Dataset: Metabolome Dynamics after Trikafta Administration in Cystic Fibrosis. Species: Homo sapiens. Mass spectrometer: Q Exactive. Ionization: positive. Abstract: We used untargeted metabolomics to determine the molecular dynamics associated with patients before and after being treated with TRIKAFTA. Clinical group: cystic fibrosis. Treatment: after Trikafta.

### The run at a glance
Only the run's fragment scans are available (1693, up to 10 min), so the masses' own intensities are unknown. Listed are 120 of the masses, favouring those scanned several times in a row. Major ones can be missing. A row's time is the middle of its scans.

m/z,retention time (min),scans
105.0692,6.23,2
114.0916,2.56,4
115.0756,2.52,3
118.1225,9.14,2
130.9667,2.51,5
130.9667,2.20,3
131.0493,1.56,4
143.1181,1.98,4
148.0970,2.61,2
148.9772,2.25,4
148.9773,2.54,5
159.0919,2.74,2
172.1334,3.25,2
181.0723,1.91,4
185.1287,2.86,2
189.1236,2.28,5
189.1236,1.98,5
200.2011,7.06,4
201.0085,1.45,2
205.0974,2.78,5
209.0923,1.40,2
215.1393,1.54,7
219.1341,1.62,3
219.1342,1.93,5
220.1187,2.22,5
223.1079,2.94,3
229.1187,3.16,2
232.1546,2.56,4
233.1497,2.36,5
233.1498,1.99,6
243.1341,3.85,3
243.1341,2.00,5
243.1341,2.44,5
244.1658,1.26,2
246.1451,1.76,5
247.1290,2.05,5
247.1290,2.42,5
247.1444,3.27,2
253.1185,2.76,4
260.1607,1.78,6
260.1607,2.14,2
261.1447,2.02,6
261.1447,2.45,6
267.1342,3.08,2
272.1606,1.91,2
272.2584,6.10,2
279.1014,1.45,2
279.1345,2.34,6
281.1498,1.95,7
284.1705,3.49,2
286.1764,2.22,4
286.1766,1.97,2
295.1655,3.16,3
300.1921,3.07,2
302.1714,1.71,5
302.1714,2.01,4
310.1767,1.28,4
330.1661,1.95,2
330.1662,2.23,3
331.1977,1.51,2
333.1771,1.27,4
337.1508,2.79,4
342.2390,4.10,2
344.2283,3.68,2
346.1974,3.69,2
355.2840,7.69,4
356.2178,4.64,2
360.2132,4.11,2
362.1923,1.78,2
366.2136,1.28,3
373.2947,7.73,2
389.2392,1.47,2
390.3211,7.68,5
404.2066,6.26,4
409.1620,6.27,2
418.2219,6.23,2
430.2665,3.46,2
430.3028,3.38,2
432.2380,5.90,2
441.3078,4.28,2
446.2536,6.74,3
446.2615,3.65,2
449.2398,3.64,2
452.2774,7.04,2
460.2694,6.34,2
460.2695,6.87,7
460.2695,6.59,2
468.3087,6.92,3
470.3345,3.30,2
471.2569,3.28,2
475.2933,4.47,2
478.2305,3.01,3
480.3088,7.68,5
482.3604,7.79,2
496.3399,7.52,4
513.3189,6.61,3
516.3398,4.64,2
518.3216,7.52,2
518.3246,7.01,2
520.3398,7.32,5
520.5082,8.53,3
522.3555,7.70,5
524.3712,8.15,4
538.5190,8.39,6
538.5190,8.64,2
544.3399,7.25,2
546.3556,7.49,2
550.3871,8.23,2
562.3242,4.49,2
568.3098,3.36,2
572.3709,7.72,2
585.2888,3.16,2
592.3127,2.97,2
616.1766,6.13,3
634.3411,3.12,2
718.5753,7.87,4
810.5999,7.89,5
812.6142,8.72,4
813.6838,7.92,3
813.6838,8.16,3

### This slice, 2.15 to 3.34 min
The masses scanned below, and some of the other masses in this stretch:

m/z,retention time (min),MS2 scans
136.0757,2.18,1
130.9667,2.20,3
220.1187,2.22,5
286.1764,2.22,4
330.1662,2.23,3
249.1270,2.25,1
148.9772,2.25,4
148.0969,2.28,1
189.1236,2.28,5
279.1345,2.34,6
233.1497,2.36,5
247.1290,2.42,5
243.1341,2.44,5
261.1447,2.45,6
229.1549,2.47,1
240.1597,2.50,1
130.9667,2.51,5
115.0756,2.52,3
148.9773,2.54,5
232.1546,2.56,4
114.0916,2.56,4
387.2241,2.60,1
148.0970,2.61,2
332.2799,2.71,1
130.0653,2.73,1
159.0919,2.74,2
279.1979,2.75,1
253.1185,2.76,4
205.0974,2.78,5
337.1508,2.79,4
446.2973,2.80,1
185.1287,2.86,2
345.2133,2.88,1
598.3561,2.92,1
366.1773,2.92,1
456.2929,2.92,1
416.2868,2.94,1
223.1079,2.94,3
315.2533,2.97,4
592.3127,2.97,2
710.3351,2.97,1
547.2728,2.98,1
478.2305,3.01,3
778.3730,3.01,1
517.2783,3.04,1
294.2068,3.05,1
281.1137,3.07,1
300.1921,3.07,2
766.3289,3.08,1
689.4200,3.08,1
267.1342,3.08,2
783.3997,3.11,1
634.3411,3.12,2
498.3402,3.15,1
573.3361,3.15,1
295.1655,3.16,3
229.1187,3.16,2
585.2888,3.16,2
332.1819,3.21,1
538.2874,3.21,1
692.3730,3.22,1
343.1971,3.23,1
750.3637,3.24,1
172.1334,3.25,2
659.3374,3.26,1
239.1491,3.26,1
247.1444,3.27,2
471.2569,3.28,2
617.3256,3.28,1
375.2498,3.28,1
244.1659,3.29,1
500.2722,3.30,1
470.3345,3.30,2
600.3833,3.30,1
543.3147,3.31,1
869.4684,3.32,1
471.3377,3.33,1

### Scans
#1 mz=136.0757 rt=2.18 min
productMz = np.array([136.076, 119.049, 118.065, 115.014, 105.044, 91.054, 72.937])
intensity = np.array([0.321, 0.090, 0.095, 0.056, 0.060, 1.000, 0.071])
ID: The ion is C8H10NO+. Possibly formed in the source.
Fragment ions:
91.054 C7H7+ (CH3NO lost)
118.065 C8H8N+ (H2O lost)
119.049 C8H7O+ (NH3 lost)
136.076 C8H10NO+ precursor

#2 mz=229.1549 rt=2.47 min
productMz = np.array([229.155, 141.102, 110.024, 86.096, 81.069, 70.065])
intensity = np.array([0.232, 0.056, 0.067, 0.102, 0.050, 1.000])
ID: C11H21N2O3+; most likely C11H20N2O3 as [M+H]+. No structure assigned.
Structure candidates for C11H20N2O3 [M+H]+, most likely first:
Pro-ile, CCC(C)C(NC(=O)C1CCCN1)C(=O)O: 35%
3,3-dimethyl-2-(pyrrolidine-2-carbonylamino)butanoic acid, CC(C)(C)C(NC(=O)C1CCCN1)C(=O)O: 3%
none of these: 62%
Fragment ions:
70.065 C4H8N+
81.069 C6H9+
86.096 C5H12N+
110.024 C5H4NO2+
141.102 C7H13N2O+ (C4H8O2 lost)
229.155 C11H21N2O3+ precursor

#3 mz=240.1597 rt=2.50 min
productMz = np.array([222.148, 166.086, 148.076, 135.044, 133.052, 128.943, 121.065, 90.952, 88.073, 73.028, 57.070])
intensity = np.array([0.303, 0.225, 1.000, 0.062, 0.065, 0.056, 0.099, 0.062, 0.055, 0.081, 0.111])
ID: Salbutamol, CC(C)(C)NCC(O)c1ccc(O)c(CO)c1; C13H21NO3, [M+H]+. No standard was run. Much of the strong signal is not assigned to this ion.

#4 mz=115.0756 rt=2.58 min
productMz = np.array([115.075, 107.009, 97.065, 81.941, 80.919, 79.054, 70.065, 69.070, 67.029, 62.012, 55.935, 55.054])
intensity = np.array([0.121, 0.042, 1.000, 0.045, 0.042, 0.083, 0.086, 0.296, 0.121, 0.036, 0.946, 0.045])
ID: C6H11O2+; most likely C6H10O2 as [M+H]+. No structure assigned.
Structure candidates for C6H10O2 [M+H]+, most likely first:
Hexane-2,5-dione, CC(=O)CCC(C)=O: 23%
5-Hexanolide, CC1CCCC(=O)O1: 8%
2-hydroxycyclohexan-1-one, O=C1CCCCC1O: 7%
3-hydroxycyclohexanone, O=C1CCCC(O)C1: 4%
none of these: 58%
Fragment ions:
55.054 C4H7+ (C2H4O2 lost)
69.070 C5H9+ (CH2O2 lost)
79.054 C6H7+ (2 H2O lost)
97.065 C6H9O+ (H2O lost)
115.075 C6H11O2+ precursor

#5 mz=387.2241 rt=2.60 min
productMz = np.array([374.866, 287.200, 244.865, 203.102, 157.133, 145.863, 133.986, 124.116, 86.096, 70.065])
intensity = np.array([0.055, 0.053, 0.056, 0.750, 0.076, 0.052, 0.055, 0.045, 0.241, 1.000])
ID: C17H31N4O6+; most likely C17H30N4O6 as [M+H]+. No structure assigned.
Fragment ions:
70.065 C4H8N+
86.096 C5H12N+
157.133 C8H17N2O+
203.102 C8H15N2O4+

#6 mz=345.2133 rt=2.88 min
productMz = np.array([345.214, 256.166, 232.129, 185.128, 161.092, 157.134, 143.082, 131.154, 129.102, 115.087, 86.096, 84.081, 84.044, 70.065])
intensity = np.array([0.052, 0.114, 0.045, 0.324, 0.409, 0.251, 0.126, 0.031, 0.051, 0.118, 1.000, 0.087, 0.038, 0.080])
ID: C15H29N4O5+; most likely C15H28N4O5 as [M+H]+. No structure assigned. Class: Polypeptides.
Structure candidates for C15H28N4O5 [M+H]+, most likely first:
CC(C)CC(N)C(=O)NC(C)C(=O)NC(C)C(=O)NC(C)C(=O)O: 9%
CCC(C)C(NC(=O)C(C)N)C(=O)NC(C)C(=O)NC(C)C(=O)O (in silico): 6%
CC(C)CC(NC(=O)C(C)N)C(=O)NC(C)C(=O)NC(C)C(=O)O (in silico): 6%
none of these: 79%
Fragment ions:
70.065 C4H8N+
84.081 C5H10N+
86.096 C5H12N+
115.087 C5H11N2O+
129.102 C6H13N2O+
143.082 C6H11N2O2+
157.134 C8H17N2O+
161.092 C6H13N2O3+
185.128 C9H17N2O2+
232.129 C9H18N3O4+
256.166 C12H22N3O3+ (C3H7NO2 lost)
345.214 C15H29N4O5+ precursor

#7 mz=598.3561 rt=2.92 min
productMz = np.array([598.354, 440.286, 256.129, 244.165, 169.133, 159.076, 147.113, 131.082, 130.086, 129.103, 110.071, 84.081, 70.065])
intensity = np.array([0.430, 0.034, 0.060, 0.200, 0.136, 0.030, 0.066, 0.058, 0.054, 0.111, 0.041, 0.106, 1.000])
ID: Best ion formula, uncertain: C27H48N7O8+. This ion alone may not settle the call.
Fragment ions:
70.065 C4H8N+
84.081 C5H10N+
110.071 C5H8N3+
129.103 C6H13N2O+
130.086 C6H12NO2+
131.082 C5H11N2O2+
147.113 C6H15N2O2+
169.133 C9H17N2O+
244.165 C11H22N3O3+
256.129 C11H18N3O4+
598.354 C27H48N7O8+ precursor

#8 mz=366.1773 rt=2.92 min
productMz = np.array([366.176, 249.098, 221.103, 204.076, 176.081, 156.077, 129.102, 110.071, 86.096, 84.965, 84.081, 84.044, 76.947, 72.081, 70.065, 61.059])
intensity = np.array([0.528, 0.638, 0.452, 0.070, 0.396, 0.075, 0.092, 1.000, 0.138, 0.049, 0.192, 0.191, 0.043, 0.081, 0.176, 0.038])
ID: C16H24N5O5+; most likely C16H25N5O6 as [M+H-H2O]+. No structure assigned. Class: Polypeptides. This scan alone may not settle the call.
Structure candidates, most likely first:
CC(C)C(NC(=O)C(Cc1cnc[nH]1)NC(=O)C1CCC(=O)N1)C(=O)O as [M+H]+ (in silico): 10%
CC(C)C(NC(=O)C(Cc1cnc[nH]1)NC(=O)C(N)CCC(=O)O)C(=O)O as [M+H-H2O]+: 10%
none of these: 80%
Fragment ions:
70.065 C4H8N+
72.081 C4H10N+
84.044 C4H6NO+
84.081 C5H10N+
86.096 C5H12N+
110.071 C5H8N3+
129.102 C6H13N2O+
156.077 C6H10N3O2+
176.081 C9H10N3O+
221.103 C10H13N4O2+
249.098 C11H13N4O3+
366.176 C16H24N5O5+ precursor

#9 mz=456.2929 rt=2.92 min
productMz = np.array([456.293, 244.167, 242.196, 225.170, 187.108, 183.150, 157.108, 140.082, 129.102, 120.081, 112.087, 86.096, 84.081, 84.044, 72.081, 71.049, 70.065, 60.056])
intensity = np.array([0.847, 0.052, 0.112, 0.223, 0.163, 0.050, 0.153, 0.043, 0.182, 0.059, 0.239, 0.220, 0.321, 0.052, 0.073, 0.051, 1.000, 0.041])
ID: C20H38N7O5+; most likely C20H37N7O5 as [M+H]+. No structure assigned. Class: Polypeptides.
Structure candidates for C20H37N7O5 [M+H]+, most likely first:
CCC(C)C(NC(=O)C(N)CCCNC(=N)N)C(=O)N1CCCC1C(=O)NC(C)C(=O)O (in silico): 10%
CC(C)CC(NC(=O)C(N)CCCNC(=N)N)C(=O)N1CCCC1C(=O)NC(C)C(=O)O (in silico): 3%
none of these: 87%
Fragment ions:
70.065 C4H8N+
71.049 C4H7O+
72.081 C4H10N+
84.044 C4H6NO+
84.081 C5H10N+
86.096 C5H12N+
112.087 C5H10N3+
120.081 C8H10N+
129.102 C6H13N2O+
140.082 C6H10N3O+
157.108 C6H13N4O+
183.150 C10H19N2O+
187.108 C8H15N2O3+
225.170 C11H21N4O+
456.293 C20H38N7O5+ precursor

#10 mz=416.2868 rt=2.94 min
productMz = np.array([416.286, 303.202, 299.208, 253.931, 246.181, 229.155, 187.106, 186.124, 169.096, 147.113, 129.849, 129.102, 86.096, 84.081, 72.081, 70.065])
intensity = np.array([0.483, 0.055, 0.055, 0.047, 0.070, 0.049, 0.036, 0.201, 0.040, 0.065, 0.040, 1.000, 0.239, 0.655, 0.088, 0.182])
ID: C19H38N5O5+; most likely C19H37N5O5 as [M+H]+. No structure assigned. Class: Polypeptides.
Fragment ions:
70.065 C4H8N+
72.081 C4H10N+
84.081 C5H10N+
86.096 C5H12N+
129.102 C6H13N2O+
147.113 C6H15N2O2+
169.096 C8H13N2O2+
186.124 C8H16N3O2+
229.155 C11H21N2O3+
246.181 C11H24N3O3+
299.208 C14H27N4O3+
303.202 C13H27N4O4+
416.286 C19H38N5O5+ precursor

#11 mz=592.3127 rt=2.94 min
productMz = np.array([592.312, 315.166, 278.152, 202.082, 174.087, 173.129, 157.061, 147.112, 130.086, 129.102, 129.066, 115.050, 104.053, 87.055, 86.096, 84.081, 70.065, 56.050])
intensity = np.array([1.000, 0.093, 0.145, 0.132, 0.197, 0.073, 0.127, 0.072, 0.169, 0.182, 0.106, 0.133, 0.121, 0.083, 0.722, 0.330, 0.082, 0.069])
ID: C24H46N7O8S+; most likely C24H45N7O8S as [M+H]+. No structure assigned.
Structure candidates for C24H45N7O8S [M+H]+, most likely first:
CCC(C)C(NC(=O)C(CO)NC(=O)C(N)CC(N)=O)C(=O)NC(CCSC)C(=O)NC(CCCCN)C(=O)O: 44%
none of these: 56%
Fragment ions:
56.050 C3H6N+
70.065 C4H8N+
84.081 C5H10N+
86.096 C5H12N+
87.055 C3H7N2O+
104.053 C4H10NS+
115.050 C4H7N2O2+
129.066 C5H9N2O2+
129.102 C6H13N2O+
130.086 C6H12NO2+
147.112 C6H15N2O2+
157.061 C6H9N2O3+
173.129 C8H17N2O2+
174.087 C6H12N3O3+
202.082 C7H12N3O4+
315.166 C13H23N4O5+
592.312 C24H46N7O8S+ precursor

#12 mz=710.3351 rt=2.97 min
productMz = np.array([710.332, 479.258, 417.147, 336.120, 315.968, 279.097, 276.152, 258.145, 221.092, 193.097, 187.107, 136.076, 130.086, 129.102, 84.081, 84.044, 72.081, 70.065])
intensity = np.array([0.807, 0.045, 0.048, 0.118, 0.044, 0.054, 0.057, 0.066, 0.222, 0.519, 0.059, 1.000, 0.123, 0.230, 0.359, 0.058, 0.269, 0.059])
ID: Ranked ion formulas (unconfirmed): C30H52N3O16+ 0.65. If C30H52N3O16+: fragments: 336.120 C15H18N3O6+, 279.097 C13H15N2O5+, 258.145 C11H20N3O4+, 221.092 C11H13N2O3+, 193.097 C10H13N2O2+, 187.107 C8H15N2O3+, 136.076 C8H10NO+, 130.086 C6H12NO2+, 129.102 C6H13N2O+, 84.081 C5H10N+, 84.044 C4H6NO+, 72.081 C4H10N+, 70.065 C4H8N+. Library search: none.

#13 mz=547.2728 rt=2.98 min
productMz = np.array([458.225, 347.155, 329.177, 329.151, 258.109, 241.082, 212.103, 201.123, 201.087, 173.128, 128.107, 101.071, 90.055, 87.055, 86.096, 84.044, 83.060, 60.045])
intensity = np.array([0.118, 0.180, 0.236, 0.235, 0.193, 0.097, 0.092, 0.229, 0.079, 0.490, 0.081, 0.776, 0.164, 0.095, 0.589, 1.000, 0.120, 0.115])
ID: C22H39N6O10+; most likely C22H38N6O10 as [M+H]+. No structure assigned.
Structure candidates for C22H38N6O10 [M+H]+, most likely first:
CC(C)CC(NC(=O)C(N)CO)C(=O)NC(CCC(N)=O)C(=O)NC(CCC(=O)O)C(=O)NC(C)C(=O)O (in silico): 17%
none of these: 83%
Fragment ions:
60.045 C2H6NO+
83.060 C4H7N2+
84.044 C4H6NO+
86.096 C5H12N+
87.055 C3H7N2O+
90.055 C3H8NO2+
101.071 C4H9N2O+
128.107 C7H14NO+
173.128 C8H17N2O2+
201.087 C8H13N2O4+
201.123 C9H17N2O3+
212.103 C9H14N3O3+
258.109 C10H16N3O5+
329.177 C9H25N6O7+
458.225 C19H32N5O8+ (C3H7NO2 lost)

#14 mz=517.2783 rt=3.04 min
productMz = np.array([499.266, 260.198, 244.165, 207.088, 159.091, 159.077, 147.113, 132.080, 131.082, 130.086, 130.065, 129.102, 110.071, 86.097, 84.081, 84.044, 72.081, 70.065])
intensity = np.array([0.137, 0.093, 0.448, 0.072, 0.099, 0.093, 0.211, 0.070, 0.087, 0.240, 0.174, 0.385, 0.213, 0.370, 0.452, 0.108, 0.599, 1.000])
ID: C25H37N6O6+; most likely C25H36N6O6 as [M+H]+. No structure assigned. Class: Polypeptides.
Structure candidates for C25H36N6O6 [M+H]+, most likely first:
NCCCCC(NC(=O)C1CCCN1C(=O)C(CO)NC(=O)C(N)Cc1c[nH]c2ccccc12)C(=O)O (in silico): 20%
none of these: 80%
Fragment ions:
70.065 C4H8N+
72.081 C4H10N+
84.044 C4H6NO+
84.081 C5H10N+
86.097 C5H12N+
110.071 C5H8N3+
129.102 C6H13N2O+
130.065 C9H8N+
130.086 C6H12NO2+
131.082 C5H11N2O2+
132.080 C9H10N+
147.113 C6H15N2O2+
159.077 C6H11N2O3+
159.091 C10H11N2+
207.088 C9H11N4O2+
244.165 C11H22N3O3+
499.266 C25H35N6O5+ (H2O lost)

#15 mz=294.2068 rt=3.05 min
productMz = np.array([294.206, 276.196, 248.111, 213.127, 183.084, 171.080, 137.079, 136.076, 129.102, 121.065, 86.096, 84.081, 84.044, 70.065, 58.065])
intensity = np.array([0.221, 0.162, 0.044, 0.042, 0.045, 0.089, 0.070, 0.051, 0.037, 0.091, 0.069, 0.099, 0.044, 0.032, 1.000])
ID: C17H28NO3+; most likely C17H27NO3 as [M+H]+. No structure assigned.
Structure candidates for C17H27NO3 [M+H]+, most likely first:
COc1ccc(C(CN(C)C)C2(O)CCCC(O)C2)cc1: 10%
Venlafaxine N-Oxide, COc1ccc(C(C[N+](C)(C)[O-])C2(O)CCCCC2)cc1: 6%
COc1ccc(C(CN(C)C)C2(O)CCC(O)CC2)cc1: 5%
CC1=C2CCC(C)(O)C2C2OC(=O)C(CN(C)C)C2CC1: 4%
COc1ccc(C(CN(C)C)C2(O)CCCCC2O)cc1 (in silico): 3%
none of these: 72%
Fragment ions:
58.065 C3H8N+
84.044 C4H6NO+
84.081 C5H10N+
86.096 C5H12N+
121.065 C8H9O+
136.076 C8H10NO+
213.127 C15H17O+
276.196 C17H26NO2+ (H2O lost)
294.206 C17H28NO3+ precursor

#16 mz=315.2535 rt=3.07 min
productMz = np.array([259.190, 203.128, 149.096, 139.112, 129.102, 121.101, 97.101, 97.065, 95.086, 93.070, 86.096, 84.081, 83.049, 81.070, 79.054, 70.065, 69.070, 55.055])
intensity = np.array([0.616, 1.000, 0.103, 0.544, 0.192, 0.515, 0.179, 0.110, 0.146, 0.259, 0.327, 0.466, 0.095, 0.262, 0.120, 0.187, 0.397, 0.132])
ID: Losses from the precursor: C4H8 to 259.190. Fragments with one fitting formula: 139.112 C9H15O+, 97.101 C7H13+, 97.065 C6H9O+, 95.086 C7H11+, 93.070 C7H9+, 86.096 C5H12N+, 84.081 C5H10N+, 83.049 C5H7O+, 81.070 C6H9+, 79.054 C6H7+, 70.065 C4H8N+, 69.070 C5H9+, 55.055 C4H7+. Possible markers: 86.096 (leucine or isoleucine immonium), 84.081 (lysine or pipecolate immonium), 70.065 (proline immonium). Formula: undetermined. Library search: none.

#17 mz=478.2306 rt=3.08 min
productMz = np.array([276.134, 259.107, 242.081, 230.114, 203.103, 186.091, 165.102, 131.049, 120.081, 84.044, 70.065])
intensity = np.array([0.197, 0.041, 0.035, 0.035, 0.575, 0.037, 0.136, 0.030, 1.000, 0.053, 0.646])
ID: C22H32N5O7+; most likely C22H31N5O7 as [M+H]+. No structure assigned.
Structure candidates for C22H31N5O7 [M+H]+, most likely first:
NC(=O)CCC(NC(=O)C(N)Cc1ccccc1)C(=O)N1CCCC1C(=O)NC(CO)C(=O)O (in silico): 21%
none of these: 79%
Fragment ions:
70.065 C4H8N+
84.044 C4H6NO+
120.081 C8H10N+
165.102 C9H13N2O+
203.103 C8H15N2O4+
259.107 C14H15N2O3+
276.134 C14H18N3O3+

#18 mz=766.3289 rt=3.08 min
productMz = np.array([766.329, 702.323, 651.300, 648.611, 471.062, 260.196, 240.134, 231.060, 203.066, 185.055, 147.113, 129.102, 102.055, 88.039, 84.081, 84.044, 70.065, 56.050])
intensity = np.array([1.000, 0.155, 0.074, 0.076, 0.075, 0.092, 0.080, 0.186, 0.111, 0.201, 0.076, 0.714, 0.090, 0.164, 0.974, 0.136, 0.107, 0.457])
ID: Fragments with one fitting formula: 147.113 C6H15N2O2+, 129.102 C6H13N2O+, 102.055 C4H8NO2+, 88.039 C3H6NO2+, 84.081 C5H10N+, 84.044 C4H6NO+, 70.065 C4H8N+, 56.050 C3H6N+. Possible markers: 84.081 (lysine or pipecolate immonium). Formula: undetermined. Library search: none.

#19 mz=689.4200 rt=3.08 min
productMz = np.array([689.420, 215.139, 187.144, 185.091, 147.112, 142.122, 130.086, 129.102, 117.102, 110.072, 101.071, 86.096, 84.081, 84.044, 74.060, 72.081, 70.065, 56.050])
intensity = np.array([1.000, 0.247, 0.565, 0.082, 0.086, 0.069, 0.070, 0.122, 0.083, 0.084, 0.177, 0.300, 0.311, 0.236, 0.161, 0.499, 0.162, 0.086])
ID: Best ion formula, uncertain: C30H57N8O10+. This ion alone may not settle the call.
Fragment ions:
56.050 C3H6N+
70.065 C4H8N+
72.081 C4H10N+
74.060 C3H8NO+
84.044 C4H6NO+
84.081 C5H10N+
86.096 C5H12N+
101.071 C4H9N2O+
110.072 C5H8N3+
117.102 C5H13N2O+
129.102 C6H13N2O+
130.086 C6H12NO2+
142.122 C8H16NO+
147.112 C6H15N2O2+
185.091 C8H13N2O3+
187.144 C9H19N2O2+
215.139 C10H19N2O3+
689.420 C30H57N8O10+ precursor

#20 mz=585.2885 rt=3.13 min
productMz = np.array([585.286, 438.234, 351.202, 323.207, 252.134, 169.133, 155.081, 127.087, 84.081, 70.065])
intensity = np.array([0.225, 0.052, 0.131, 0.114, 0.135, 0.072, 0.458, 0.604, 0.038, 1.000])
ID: C25H41N6O10+; most likely C25H40N6O10 as [M+H]+. No structure assigned.
Structure candidates for C25H40N6O10 [M+H]+, most likely first:
CC(C)C(NC(=O)C1CCCN1C(=O)C1CCCN1C(=O)CN)C(=O)NC(CO)C(=O)NC(CCC(=O)O)C(=O)O (in silico): 21%
none of these: 79%
Fragment ions:
70.065 C4H8N+
127.087 C6H11N2O+
155.081 C7H11N2O2+
169.133 C9H17N2O+
252.134 C12H18N3O3+
585.286 C25H41N6O10+ precursor

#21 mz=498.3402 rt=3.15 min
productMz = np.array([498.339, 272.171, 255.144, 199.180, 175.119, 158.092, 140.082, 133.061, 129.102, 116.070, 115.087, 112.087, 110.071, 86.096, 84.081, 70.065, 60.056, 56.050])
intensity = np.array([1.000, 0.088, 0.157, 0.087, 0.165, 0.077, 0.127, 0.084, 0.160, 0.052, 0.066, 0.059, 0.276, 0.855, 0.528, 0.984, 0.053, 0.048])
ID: C23H44N7O5+; most likely C23H43N7O5 as [M+H]+. No structure assigned.
Structure candidates for C23H43N7O5 [M+H]+, most likely first:
CCC(C)C(N)C(=O)NC(C(=O)N1CCCC1C(=O)NC(CCCNC(=N)N)C(=O)O)C(C)CC (in silico): 6%
CCC(C)C(NC(=O)C(N)CC(C)C)C(=O)N1CCCC1C(=O)NC(CCCNC(=N)N)C(=O)O (in silico): 4%
CCC(C)C(N)C(=O)NC(CC(C)C)C(=O)N1CCCC1C(=O)NC(CCCNC(=N)N)C(=O)O (in silico): 4%
none of these: 86%
Fragment ions:
56.050 C3H6N+
70.065 C4H8N+
84.081 C5H10N+
86.096 C5H12N+
110.071 C5H8N3+
112.087 C5H10N3+
115.087 C5H11N2O+
116.070 C5H10NO2+
129.102 C6H13N2O+
133.061 C4H9N2O3+
140.082 C6H10N3O+
158.092 C6H12N3O2+
175.119 C6H15N4O2+
199.180 C11H23N2O+
255.144 C9H17N7O2+•
272.171 C11H22N5O3+
498.339 C23H44N7O5+ precursor

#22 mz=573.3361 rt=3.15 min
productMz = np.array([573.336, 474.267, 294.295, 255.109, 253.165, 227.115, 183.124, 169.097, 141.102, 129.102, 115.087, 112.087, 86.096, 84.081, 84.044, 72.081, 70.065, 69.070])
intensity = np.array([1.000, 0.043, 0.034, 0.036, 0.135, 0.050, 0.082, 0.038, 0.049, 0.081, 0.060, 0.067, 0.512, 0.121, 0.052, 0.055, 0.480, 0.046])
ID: C24H45N8O8+; most likely C24H44N8O8 as [M+H]+. No structure assigned.
Structure candidates for C24H44N8O8 [M+H]+, most likely first:
CCC(C)C(N)C(=O)NC(CCCNC(=N)N)C(=O)NC(CC(=O)O)C(=O)NC(C)C(=O)NC(C(=O)O)C(C)C (in silico): 19%
none of these: 81%
Fragment ions:
69.070 C5H9+
70.065 C4H8N+
72.081 C4H10N+
84.044 C4H6NO+
84.081 C5H10N+
86.096 C5H12N+
112.087 C5H10N3+
115.087 C5H11N2O+
129.102 C6H13N2O+
141.102 C7H13N2O+
169.097 C8H13N2O2+
183.124 C8H15N4O+
227.115 C9H15N4O3+
474.267 C19H36N7O7+ (C5H9NO lost)
573.336 C24H45N8O8+ precursor

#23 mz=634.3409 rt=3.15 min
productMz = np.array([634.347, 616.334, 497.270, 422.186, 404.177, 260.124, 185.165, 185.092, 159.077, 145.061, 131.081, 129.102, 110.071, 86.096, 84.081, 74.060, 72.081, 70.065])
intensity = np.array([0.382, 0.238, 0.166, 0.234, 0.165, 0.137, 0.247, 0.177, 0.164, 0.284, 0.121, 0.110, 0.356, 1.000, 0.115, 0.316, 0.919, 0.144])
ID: C26H48N7O11+; most likely C26H47N7O11 as [M+H]+. No structure assigned. Class: Polypeptides.
Fragment ions:
70.065 C4H8N+
72.081 C4H10N+
74.060 C3H8NO+
84.081 C5H10N+
86.096 C5H12N+
110.071 C5H8N3+
129.102 C6H13N2O+
131.081 C5H11N2O2+
145.061 C5H9N2O3+
159.077 C6H11N2O3+
185.092 C8H13N2O3+
185.165 C10H21N2O+
260.124 C10H18N3O5+
404.177 C15H26N5O8+
634.347 C26H48N7O11+ precursor

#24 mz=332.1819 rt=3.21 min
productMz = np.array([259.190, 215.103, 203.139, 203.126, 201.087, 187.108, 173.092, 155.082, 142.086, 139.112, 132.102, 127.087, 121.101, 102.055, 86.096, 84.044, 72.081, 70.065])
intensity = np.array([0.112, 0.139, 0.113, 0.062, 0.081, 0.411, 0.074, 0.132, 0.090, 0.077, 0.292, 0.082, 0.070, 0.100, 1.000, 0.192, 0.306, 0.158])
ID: C14H26N3O6+; most likely C14H25N3O6 as [M+H]+. No structure assigned.
Fragment ions:
70.065 C4H8N+
72.081 C4H10N+
84.044 C4H6NO+
86.096 C5H12N+
102.055 C4H8NO2+
121.101 C9H13+
127.087 C6H11N2O+
132.102 C6H14NO2+
139.112 C9H15O+
142.086 C7H12NO2+
155.082 C7H11N2O2+
173.092 C7H13N2O3+
187.108 C8H15N2O3+
201.087 C8H13N2O4+
203.139 C9H19N2O3+
215.103 C9H15N2O4+

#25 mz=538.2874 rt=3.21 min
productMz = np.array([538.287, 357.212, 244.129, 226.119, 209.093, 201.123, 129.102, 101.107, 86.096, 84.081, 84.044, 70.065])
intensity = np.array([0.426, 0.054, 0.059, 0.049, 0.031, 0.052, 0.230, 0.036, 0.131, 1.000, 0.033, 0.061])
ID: C25H40N5O8+; most likely C25H39N5O8 as [M+H]+. No structure assigned.
Structure candidates for C25H39N5O8 [M+H]+, most likely first:
CC(C)CC(NC(=O)C(CC(=O)O)NC(=O)C(N)CCCCN)C(=O)NC(Cc1ccc(O)cc1)C(=O)O (in silico): 17%
CCC(C)C(NC(=O)C(CC(=O)O)NC(=O)C(N)CCCCN)C(=O)NC(Cc1ccc(O)cc1)C(=O)O (in silico): 4%
none of these: 79%
Fragment ions:
70.065 C4H8N+
84.081 C5H10N+
86.096 C5H12N+
129.102 C6H13N2O+
201.123 C9H17N2O3+
226.119 C10H16N3O3+
244.129 C10H18N3O4+
357.212 C16H29N4O5+
538.287 C25H40N5O8+ precursor

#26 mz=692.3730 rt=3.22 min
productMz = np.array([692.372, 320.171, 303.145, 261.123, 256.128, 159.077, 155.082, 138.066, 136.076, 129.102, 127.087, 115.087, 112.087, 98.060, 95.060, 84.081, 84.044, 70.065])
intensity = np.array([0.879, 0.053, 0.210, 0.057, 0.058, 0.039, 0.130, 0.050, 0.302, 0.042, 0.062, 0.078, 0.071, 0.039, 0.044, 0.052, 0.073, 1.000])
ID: The ion is C31H50N9O9+.
Fragment ions:
70.065 C4H8N+
84.044 C4H6NO+
84.081 C5H10N+
95.060 C5H7N2+
112.087 C5H10N3+
115.087 C5H11N2O+
127.087 C6H11N2O+
129.102 C6H13N2O+
136.076 C8H10NO+
138.066 C6H8N3O+
155.082 C7H11N2O2+
256.128 C11H18N3O4+
261.123 C14H17N2O3+
303.145 C15H19N4O3+
692.372 C31H50N9O9+ precursor

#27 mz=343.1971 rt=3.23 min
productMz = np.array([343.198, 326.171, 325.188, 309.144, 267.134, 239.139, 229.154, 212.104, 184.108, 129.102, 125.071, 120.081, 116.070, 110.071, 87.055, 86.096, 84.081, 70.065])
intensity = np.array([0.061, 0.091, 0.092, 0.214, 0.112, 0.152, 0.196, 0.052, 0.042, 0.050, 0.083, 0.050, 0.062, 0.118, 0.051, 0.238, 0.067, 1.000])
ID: C15H27N4O5+; most likely C15H26N4O5 as [M+H]+. No structure assigned.
Structure candidates for C15H26N4O5 [M+H]+, most likely first:
Asn-Ile-Pro, CCC(C)C(NC(=O)C(N)CC(N)=O)C(=O)N1CCCC1C(=O)O: 12%
Asn-Leu-Pro, CC(C)CC(NC(=O)C(N)CC(N)=O)C(=O)N1CCCC1C(=O)O: 5%
none of these: 83%
Fragment ions:
70.065 C4H8N+
84.081 C5H10N+
86.096 C5H12N+
87.055 C3H7N2O+
110.071 C5H8N3+
116.070 C5H10NO2+
120.081 C8H10N+
125.071 C6H9N2O+
129.102 C6H13N2O+
184.108 C8H14N3O2+
229.154 C11H21N2O3+
239.139 C12H19N2O3+
267.134 C13H19N2O4+ (C2H8N2O lost)
325.188 C15H25N4O4+ (H2O lost)
326.171 C15H24N3O5+ (NH3 lost)
343.198 C15H27N4O5+ precursor

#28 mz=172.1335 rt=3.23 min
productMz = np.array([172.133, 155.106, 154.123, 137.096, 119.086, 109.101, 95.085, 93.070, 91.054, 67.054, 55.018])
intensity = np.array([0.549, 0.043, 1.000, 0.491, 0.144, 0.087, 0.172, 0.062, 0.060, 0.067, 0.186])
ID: gabapentin, C9H17NO2, [M+H]+, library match (level 2). SMILES NCC1(CC(=O)O)CCCCC1.
Fragment ions:
55.018 C3H3O+
67.054 C5H7+
91.054 C7H7+
93.070 C7H9+
95.085 C7H11+ (C2H7NO2 lost)
109.101 C8H13+ (CH5NO2 lost)
119.086 C9H11+ (2 H2O + NH3 lost)
137.096 C9H13O+ (H2O + NH3 lost)
154.123 C9H16NO+ (H2O lost)
155.106 C9H15O2+ (NH3 lost)
172.133 C9H18NO2+ precursor

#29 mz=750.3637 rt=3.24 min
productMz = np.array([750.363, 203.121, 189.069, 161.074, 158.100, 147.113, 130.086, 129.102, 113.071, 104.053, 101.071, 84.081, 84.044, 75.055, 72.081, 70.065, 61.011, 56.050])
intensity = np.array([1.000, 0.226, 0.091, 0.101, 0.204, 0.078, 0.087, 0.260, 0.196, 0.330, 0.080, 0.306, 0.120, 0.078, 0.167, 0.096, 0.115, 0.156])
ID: Fragments with one fitting formula: 147.113 C6H15N2O2+, 130.086 C6H12NO2+, 129.102 C6H13N2O+, 113.071 C5H9N2O+, 101.071 C4H9N2O+, 84.081 C5H10N+, 84.044 C4H6NO+, 75.055 C2H7N2O+, 72.081 C4H10N+, 70.065 C4H8N+, 56.050 C3H6N+. Possible markers: 84.081 (lysine or pipecolate immonium), 84.044 (glutamate or glutamine fragment), 70.065 (proline immonium). Formula: undetermined. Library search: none.

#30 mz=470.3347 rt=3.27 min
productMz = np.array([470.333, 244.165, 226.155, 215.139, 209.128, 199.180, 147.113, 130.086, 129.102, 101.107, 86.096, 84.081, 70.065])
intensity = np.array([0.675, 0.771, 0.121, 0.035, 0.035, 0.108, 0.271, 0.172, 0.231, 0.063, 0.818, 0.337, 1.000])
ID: The ion is C23H44N5O5+. Class: Polypeptides.
Fragment ions:
70.065 C4H8N+
84.081 C5H10N+
86.096 C5H12N+
101.107 C5H13N2+
129.102 C6H13N2O+
130.086 C6H12NO2+
147.113 C6H15N2O2+
199.180 C11H23N2O+
226.155 C11H20N3O2+
244.165 C11H22N3O3+
470.333 C23H44N5O5+ precursor

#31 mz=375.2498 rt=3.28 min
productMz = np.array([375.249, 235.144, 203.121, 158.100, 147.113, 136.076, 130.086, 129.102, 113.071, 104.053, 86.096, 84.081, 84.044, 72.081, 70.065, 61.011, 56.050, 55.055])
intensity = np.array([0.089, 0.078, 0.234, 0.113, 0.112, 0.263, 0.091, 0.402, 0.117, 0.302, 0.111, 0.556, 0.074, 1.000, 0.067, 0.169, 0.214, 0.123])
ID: Fragments with one fitting formula: 147.113 C6H15N2O2+, 136.076 C8H10NO+, 130.086 C6H12NO2+, 129.102 C6H13N2O+, 113.071 C5H9N2O+, 86.096 C5H12N+, 84.081 C5H10N+, 84.044 C4H6NO+, 72.081 C4H10N+, 70.065 C4H8N+, 56.050 C3H6N+, 55.055 C4H7+. Possible markers: 136.076 (tyrosine immonium), 84.081 (lysine or pipecolate immonium). Ranked ion formulas (unconfirmed): C19H39N2OS2+ 0.22. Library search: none.

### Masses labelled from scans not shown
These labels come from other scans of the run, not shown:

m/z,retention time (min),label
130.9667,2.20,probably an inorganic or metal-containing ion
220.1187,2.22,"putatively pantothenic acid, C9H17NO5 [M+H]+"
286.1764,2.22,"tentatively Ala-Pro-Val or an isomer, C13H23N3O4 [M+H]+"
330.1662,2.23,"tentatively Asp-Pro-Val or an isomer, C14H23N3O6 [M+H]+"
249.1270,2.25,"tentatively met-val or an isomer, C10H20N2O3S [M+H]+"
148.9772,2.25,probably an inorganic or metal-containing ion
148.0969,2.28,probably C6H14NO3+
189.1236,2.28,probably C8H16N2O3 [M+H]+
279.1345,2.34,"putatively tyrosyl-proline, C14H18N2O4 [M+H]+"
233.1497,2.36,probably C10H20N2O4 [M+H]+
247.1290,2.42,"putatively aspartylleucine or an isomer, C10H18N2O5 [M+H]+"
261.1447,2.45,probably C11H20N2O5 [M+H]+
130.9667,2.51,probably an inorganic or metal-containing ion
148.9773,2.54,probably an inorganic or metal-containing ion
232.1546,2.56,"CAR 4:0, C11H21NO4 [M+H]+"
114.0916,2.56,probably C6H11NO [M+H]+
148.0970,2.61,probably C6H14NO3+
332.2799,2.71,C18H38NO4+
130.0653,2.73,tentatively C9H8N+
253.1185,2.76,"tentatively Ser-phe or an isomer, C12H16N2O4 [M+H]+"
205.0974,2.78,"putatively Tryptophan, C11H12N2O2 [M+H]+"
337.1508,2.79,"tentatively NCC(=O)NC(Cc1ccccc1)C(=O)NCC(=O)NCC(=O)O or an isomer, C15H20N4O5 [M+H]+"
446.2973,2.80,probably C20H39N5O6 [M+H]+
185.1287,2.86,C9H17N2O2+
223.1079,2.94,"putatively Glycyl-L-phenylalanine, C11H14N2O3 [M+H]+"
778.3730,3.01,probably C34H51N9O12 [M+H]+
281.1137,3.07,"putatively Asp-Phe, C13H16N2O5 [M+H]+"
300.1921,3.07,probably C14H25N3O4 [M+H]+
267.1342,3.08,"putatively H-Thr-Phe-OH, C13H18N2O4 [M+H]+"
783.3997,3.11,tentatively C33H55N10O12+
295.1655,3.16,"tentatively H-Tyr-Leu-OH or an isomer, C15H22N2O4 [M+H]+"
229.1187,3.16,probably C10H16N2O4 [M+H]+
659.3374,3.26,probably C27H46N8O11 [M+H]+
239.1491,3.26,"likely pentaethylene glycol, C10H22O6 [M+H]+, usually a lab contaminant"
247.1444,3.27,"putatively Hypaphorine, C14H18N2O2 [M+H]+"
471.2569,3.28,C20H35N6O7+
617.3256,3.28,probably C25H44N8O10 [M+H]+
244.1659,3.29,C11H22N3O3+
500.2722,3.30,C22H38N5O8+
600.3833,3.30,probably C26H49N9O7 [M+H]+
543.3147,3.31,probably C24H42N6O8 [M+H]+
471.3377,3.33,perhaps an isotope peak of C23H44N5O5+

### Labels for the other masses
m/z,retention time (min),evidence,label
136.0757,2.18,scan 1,C8H10NO+
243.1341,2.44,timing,probably [M+H-H2O]+ of the molecule that gives 261.1447 (C11H20N2O5)
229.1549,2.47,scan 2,probably C11H20N2O3 [M+H]+
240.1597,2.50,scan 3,"likely Salbutamol, C13H21NO3 [M+H]+ (the spectrum may be mixed)"
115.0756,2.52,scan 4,probably C6H10O2 [M+H]+
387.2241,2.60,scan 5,probably C17H30N4O6 [M+H]+
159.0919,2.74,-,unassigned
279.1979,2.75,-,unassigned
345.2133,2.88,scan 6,probably C15H28N4O5 [M+H]+
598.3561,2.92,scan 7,tentatively C27H48N7O8+
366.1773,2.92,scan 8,probably C16H25N5O6 [M+H-H2O]+
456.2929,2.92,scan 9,probably C20H37N7O5 [M+H]+
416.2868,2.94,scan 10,probably C19H37N5O5 [M+H]+
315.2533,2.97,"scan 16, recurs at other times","unassigned (perhaps background, or a peak's tail)"
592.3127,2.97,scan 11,probably C24H45N7O8S [M+H]+
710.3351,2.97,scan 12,unassigned
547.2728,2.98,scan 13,probably C22H38N6O10 [M+H]+
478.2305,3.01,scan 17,probably C22H31N5O7 [M+H]+
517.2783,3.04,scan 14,probably C25H36N6O6 [M+H]+
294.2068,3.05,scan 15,probably C17H27NO3 [M+H]+
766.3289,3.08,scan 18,unassigned
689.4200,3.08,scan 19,tentatively C30H57N8O10+
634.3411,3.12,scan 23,probably C26H47N7O11 [M+H]+
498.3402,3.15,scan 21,probably C23H43N7O5 [M+H]+
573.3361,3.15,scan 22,probably C24H44N8O8 [M+H]+
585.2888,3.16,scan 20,probably C25H40N6O10 [M+H]+
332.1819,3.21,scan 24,probably C14H25N3O6 [M+H]+
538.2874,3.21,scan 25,probably C25H39N5O8 [M+H]+
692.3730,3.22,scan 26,C31H50N9O9+
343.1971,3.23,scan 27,probably C15H26N4O5 [M+H]+
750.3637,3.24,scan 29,unassigned
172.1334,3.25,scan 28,"putatively gabapentin, C9H17NO2 [M+H]+"
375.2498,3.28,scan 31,unassigned
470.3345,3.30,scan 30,C23H44N5O5+
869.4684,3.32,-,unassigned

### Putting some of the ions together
- At 2.45 min, 2 masses probably come from one molecule, C11H20N2O5: 261.1447 [M+H]+ and 243.1341 [M+H-H2O]+.